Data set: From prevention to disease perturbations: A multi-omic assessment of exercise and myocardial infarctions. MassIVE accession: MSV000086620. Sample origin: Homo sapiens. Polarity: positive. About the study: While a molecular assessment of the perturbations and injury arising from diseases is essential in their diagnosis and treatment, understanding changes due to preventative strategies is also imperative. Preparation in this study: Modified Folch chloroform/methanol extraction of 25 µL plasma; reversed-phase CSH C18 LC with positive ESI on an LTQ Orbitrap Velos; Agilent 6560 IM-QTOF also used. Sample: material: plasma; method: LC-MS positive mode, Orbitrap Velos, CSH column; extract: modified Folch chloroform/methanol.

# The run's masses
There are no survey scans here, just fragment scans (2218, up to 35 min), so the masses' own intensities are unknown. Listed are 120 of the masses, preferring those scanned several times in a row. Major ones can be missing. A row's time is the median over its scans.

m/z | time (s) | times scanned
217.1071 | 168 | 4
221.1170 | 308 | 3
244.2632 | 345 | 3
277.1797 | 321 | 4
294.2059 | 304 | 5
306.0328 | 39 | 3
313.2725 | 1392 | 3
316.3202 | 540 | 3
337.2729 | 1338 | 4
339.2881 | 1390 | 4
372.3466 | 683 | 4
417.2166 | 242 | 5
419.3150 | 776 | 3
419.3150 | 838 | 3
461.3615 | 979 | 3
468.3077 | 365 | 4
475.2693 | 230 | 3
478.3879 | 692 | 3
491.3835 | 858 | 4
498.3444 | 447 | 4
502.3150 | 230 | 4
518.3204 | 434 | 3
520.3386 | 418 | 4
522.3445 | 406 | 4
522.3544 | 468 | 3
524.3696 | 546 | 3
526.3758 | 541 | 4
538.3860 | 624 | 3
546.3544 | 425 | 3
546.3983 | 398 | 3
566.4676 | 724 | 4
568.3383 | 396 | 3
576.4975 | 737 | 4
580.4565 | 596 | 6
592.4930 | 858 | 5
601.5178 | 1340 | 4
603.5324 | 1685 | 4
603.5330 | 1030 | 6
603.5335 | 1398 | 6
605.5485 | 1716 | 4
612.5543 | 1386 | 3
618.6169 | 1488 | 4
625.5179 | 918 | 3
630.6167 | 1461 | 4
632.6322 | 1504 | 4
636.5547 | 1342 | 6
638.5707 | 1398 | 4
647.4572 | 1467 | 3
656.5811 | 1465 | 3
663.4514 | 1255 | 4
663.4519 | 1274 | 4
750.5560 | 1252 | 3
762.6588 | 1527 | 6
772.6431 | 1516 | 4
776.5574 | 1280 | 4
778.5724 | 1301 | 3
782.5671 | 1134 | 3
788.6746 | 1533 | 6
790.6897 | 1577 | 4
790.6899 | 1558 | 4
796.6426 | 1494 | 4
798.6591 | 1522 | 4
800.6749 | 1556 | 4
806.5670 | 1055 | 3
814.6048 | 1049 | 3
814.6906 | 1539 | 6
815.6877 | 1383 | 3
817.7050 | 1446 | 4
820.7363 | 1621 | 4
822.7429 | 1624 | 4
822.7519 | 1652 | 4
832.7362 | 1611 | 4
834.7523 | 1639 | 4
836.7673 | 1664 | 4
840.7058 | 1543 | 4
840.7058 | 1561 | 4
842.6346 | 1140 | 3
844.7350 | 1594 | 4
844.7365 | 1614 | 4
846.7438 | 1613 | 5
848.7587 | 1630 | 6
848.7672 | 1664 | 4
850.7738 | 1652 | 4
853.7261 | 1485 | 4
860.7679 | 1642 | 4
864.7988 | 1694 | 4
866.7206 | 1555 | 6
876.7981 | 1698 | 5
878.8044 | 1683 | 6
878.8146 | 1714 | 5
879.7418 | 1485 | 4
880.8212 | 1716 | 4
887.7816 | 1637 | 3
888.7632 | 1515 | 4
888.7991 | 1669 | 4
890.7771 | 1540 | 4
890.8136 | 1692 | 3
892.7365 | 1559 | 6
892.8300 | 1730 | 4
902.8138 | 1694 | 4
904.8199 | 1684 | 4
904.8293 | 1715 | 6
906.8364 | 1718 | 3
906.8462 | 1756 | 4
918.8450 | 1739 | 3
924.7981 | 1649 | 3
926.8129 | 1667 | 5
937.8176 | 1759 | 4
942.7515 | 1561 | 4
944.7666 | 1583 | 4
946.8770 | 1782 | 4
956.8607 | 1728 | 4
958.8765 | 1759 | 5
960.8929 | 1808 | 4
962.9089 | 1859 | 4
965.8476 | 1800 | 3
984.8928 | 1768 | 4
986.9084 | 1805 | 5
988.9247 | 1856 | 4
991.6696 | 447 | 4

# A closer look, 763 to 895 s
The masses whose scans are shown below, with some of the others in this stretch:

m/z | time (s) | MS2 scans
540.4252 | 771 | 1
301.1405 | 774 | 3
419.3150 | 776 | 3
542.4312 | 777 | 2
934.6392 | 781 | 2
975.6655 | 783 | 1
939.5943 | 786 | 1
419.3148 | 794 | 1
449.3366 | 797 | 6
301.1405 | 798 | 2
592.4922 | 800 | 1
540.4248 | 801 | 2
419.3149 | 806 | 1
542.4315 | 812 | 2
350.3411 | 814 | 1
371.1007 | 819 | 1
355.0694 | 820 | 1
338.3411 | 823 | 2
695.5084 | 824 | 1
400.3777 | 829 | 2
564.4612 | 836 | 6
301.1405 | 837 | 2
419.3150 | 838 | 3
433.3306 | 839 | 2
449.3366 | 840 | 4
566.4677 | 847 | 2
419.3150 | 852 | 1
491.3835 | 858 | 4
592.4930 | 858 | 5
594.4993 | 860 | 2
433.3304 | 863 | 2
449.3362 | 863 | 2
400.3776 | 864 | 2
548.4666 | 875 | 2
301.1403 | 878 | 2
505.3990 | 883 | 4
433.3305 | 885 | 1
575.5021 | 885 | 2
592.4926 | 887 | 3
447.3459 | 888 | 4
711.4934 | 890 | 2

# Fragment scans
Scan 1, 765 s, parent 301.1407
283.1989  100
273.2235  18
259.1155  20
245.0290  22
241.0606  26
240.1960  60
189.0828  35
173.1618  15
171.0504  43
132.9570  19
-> Tentative composition C16H22NaO4+. This scan alone may not settle the call.

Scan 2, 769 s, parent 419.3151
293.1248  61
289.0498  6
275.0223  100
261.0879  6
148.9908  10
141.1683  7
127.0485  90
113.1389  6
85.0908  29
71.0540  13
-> Tentative composition C26H43O4+. This scan alone may not settle the call. Much of the strong signal is not assigned to this ion.

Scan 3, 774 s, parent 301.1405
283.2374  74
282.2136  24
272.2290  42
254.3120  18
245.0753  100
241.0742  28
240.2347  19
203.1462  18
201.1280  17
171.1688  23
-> Tentative composition C16H22NaO4+.

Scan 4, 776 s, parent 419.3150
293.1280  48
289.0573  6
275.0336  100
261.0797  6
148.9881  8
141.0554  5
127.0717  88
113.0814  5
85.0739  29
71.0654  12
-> Tentative composition C26H43O4+. This scan alone may not settle the call. Much of the strong signal is not assigned to this ion.

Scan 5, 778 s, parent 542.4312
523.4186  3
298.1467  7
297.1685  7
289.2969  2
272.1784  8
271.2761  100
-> Tentative composition C31H58NO6+. The selected precursor is its M+2 isotope peak.

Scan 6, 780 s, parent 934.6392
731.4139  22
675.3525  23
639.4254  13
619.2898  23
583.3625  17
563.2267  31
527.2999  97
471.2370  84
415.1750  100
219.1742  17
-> [M+NH4]+ of C56H84O10; best candidate, uncertain: CC(C)(C)c1cc(CCC(=O)OCC(CO)(COC(=O)CCc2cc(C(C)(C)C)c(O)c(C(C)(C)C)c2)COC(=O)CCc2cc(C(C)(C)C)c(O)c(C(C)(C)C)c2)cc(C(C)(C)C)c1O.
Candidates for C56H84O10 [M+NH4]+, with the chance of each: 0.70 CC(C)(C)c1cc(CCC(=O)OCC(CO)(COC(=O)CCc2cc(C(C)(C)C)c(O)c(C(C)(C)C)c2)COC(=O)CCc2cc(C(C)(C)C)c(O)c(C(C)(C)C)c2)cc(C(C)(C)C)c1O; 0.30 not listed
Fragment ions: 639.4254 C39H59O7+; 583.3625 C35H51O7+; 527.2999 C31H43O7+; 471.2370 C27H35O7+; 415.1750 C23H27O7+; 219.1742 C15H23O+

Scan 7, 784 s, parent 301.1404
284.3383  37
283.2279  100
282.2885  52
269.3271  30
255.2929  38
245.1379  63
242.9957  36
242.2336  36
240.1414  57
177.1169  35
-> Tentative composition C16H22NaO4+. This scan alone may not settle the call.

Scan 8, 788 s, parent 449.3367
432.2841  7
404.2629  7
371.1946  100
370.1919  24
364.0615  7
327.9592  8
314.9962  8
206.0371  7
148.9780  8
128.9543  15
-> Tentative composition C26H45N2O4+. This scan alone may not settle the call. Much of the strong signal is not assigned to this ion.

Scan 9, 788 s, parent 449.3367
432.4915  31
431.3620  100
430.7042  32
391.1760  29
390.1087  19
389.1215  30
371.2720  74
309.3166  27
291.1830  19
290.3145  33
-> Tentative composition C26H45N2O4+. This scan alone may not settle the call. Much of the strong signal is not assigned to this ion.

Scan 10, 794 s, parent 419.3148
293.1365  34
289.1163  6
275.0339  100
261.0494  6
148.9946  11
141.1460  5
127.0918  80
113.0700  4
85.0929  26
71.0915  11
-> Tentative composition C26H43O4+. This scan alone may not settle the call. Much of the strong signal is not assigned to this ion.

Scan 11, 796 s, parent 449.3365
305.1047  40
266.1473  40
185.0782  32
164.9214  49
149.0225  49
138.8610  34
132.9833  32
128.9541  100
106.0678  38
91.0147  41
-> Tentative composition C26H45N2O4+. This scan alone may not settle the call.

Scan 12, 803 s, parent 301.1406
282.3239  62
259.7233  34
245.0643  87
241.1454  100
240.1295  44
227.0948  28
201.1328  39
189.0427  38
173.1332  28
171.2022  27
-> Tentative composition C16H22NaO4+. This scan alone may not settle the call.

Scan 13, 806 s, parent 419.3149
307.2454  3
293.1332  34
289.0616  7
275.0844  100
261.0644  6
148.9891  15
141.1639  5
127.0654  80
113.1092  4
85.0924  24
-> Ion formula C26H43O4+; adduct and structure open. This scan alone may not settle the call. Much of the strong signal is not assigned to this ion.

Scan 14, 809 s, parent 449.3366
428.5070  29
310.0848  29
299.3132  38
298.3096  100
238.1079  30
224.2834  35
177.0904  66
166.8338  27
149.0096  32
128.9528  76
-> Tentative composition C26H45N2O4+. This scan alone may not settle the call.

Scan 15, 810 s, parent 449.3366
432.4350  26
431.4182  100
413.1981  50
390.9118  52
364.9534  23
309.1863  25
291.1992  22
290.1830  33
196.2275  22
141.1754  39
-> Tentative composition C26H45N2O4+. This scan alone may not settle the call. Much of the strong signal is not assigned to this ion.

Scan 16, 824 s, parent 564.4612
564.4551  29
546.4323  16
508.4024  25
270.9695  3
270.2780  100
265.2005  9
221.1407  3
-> Tentative formulas, best first: C34H62NO5+, score 0.51. Under C34H62NO5+: assigned product ions: 270.2780 C17H36NO+, 265.2005 C13H29O5+.

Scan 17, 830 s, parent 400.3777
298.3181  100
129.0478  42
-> Ion formula C24H50NO3+; adduct and structure open. Much of the strong signal is not assigned to this ion.

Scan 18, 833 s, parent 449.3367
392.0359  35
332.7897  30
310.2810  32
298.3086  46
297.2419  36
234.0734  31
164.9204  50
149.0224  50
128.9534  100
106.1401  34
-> Tentative composition C26H45N2O4+. This scan alone may not settle the call.

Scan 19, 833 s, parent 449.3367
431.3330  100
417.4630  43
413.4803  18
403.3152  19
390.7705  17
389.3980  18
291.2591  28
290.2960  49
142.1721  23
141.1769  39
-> Tentative composition C26H45N2O4+. Much of the strong signal is not assigned to this ion.

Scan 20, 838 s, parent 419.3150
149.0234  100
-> [M+H]+ of C26H42O4; a weak lead is Octyl decyl phthalate, CCCCCCCCCCOC(=O)c1ccccc1C(=O)OCCCCCCCC or something close to it. Likely class: Benzene and substituted derivatives.
Fragment ions: 149.0234 C8H5O3+

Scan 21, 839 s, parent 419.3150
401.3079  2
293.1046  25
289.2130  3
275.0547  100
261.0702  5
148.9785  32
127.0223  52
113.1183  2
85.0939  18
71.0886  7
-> Ion formula C26H43O4+; adduct and structure open. This scan alone may not settle the call. Much of the strong signal is not assigned to this ion.

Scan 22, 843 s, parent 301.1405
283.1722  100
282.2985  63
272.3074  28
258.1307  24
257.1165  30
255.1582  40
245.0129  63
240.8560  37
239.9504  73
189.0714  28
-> Tentative composition C16H22NaO4+.

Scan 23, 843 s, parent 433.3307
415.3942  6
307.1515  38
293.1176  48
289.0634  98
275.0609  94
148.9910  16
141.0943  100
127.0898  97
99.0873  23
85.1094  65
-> Tentative composition C27H45O4+. This scan alone may not settle the call. Much of the strong signal is not assigned to this ion.

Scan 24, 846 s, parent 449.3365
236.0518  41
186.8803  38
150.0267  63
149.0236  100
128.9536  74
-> Tentative composition C26H45N2O4+. This scan alone may not settle the call.

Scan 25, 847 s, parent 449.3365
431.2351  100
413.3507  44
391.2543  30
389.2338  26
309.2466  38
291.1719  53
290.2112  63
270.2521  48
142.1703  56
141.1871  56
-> Tentative composition C26H45N2O4+. This scan alone may not settle the call. Much of the strong signal is not assigned to this ion.

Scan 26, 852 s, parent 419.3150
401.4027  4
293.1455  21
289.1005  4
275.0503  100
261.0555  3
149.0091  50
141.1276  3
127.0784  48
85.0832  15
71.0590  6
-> Tentative composition C26H43O4+. This scan alone may not settle the call. Much of the strong signal is not assigned to this ion.

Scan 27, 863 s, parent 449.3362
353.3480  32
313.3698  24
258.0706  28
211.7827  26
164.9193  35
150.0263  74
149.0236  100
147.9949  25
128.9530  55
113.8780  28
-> Tentative composition C26H45N2O4+.

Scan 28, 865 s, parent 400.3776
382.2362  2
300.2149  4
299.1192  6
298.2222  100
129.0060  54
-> Ion formula C24H50NO3+; adduct and structure open. Much of the strong signal is not assigned to this ion.

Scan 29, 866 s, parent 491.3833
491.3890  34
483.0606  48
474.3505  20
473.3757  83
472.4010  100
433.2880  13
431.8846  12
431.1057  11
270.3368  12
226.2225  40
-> Tentative composition C29H51N2O4+. Much of the strong signal is not assigned to this ion.

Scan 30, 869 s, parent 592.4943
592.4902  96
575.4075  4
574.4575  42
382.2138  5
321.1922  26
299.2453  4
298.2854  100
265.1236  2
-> Tentative formulas, best first: C36H66NO5+, score 0.26.

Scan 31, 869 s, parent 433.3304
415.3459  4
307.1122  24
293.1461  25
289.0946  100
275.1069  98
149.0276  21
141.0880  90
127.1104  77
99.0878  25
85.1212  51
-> Tentative composition C27H45O4+. This scan alone may not settle the call. Much of the strong signal is not assigned to this ion.

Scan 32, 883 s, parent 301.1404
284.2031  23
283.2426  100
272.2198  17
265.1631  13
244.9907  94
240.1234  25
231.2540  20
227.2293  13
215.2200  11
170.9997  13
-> Tentative composition C16H22NaO4+. This scan alone may not settle the call.

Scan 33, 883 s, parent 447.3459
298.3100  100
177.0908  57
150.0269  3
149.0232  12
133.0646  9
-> Tentative composition C28H47O4+. This scan alone may not settle the call.

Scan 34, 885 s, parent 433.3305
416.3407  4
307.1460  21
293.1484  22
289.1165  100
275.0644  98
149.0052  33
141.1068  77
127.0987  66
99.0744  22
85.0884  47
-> Tentative composition C27H45O4+. This scan alone may not settle the call. Much of the strong signal is not assigned to this ion.

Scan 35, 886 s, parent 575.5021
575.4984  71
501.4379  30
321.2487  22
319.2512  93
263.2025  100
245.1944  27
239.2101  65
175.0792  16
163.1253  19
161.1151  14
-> Unassigned.

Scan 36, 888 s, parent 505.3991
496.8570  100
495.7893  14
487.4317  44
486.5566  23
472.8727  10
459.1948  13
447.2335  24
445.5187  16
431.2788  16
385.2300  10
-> Tentative composition C30H53N2O4+. This scan alone may not settle the call. Much of the strong signal is not assigned to this ion.

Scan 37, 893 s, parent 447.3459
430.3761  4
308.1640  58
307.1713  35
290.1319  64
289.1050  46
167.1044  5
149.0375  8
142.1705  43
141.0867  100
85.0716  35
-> Ion formula C28H47O4+; adduct and structure open. This scan alone may not settle the call. Much of the strong signal is not assigned to this ion.

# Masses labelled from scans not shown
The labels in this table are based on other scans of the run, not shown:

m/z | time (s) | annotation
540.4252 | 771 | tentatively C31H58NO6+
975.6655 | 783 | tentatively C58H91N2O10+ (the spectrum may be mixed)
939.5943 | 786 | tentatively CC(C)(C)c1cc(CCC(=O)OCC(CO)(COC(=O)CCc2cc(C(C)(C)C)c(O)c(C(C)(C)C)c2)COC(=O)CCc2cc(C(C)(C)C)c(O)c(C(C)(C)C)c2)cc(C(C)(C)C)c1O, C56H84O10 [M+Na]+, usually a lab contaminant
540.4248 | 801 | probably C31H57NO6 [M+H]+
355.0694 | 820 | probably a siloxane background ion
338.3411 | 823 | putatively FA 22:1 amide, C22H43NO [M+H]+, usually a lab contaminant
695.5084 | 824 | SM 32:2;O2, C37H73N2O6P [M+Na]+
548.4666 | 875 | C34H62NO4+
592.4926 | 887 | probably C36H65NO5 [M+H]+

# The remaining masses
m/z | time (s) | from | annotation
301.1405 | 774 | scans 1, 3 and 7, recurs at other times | tentatively C16H22NaO4+ (perhaps background, or a peak's tail)
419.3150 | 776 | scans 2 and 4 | tentatively C26H43O4+ (the spectrum may be mixed)
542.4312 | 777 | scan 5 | perhaps an isotope peak of C31H58NO6+
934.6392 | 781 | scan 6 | tentatively CC(C)(C)c1cc(CCC(=O)OCC(CO)(COC(=O)CCc2cc(C(C)(C)C)c(O)c(C(C)(C)C)c2)COC(=O)CCc2cc(C(C)(C)C)c(O)c(C(C)(C)C)c2)cc(C(C)(C)C)c1O, C56H84O10 [M+NH4]+, usually a lab contaminant
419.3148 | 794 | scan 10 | tentatively C26H43O4+ (the spectrum may be mixed)
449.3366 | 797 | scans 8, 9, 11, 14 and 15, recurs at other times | tentatively C26H45N2O4+ (the spectrum may be mixed) (perhaps background, or a peak's tail)
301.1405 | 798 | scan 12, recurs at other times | tentatively C16H22NaO4+ (perhaps background, or a peak's tail)
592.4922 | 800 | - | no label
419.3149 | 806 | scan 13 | probably C26H43O4+ (the spectrum may be mixed)
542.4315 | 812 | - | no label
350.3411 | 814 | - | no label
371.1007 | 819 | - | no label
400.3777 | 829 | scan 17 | probably C24H50NO3+ (the spectrum may be mixed)
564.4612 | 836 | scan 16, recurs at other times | no label (perhaps background, or a peak's tail)
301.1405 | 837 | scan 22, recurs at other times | tentatively C16H22NaO4+ (perhaps background, or a peak's tail)
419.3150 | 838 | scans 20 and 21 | tentatively Octyl decyl phthalate or an isomer, C26H42O4 [M+H]+, usually a lab contaminant
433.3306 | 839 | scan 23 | tentatively C27H45O4+ (the spectrum may be mixed)
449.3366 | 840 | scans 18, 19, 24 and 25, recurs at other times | tentatively C26H45N2O4+ (perhaps background, or a peak's tail)
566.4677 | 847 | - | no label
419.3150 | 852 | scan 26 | tentatively C26H43O4+ (the spectrum may be mixed)
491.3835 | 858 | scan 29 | tentatively C29H51N2O4+ (the spectrum may be mixed)
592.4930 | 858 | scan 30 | no label
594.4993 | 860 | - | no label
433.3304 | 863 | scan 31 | tentatively C27H45O4+ (the spectrum may be mixed)
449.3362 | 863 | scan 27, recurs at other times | tentatively C26H45N2O4+ (perhaps background, or a peak's tail)
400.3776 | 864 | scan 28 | probably C24H50NO3+ (the spectrum may be mixed)
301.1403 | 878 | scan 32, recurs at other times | tentatively C16H22NaO4+ (perhaps background, or a peak's tail)
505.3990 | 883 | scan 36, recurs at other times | tentatively C30H53N2O4+ (the spectrum may be mixed) (perhaps background, or a peak's tail)
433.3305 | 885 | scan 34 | tentatively C27H45O4+ (the spectrum may be mixed)
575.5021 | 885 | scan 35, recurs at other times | no label (perhaps background, or a peak's tail)
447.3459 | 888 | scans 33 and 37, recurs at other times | tentatively C28H47O4+ (perhaps background, or a peak's tail)
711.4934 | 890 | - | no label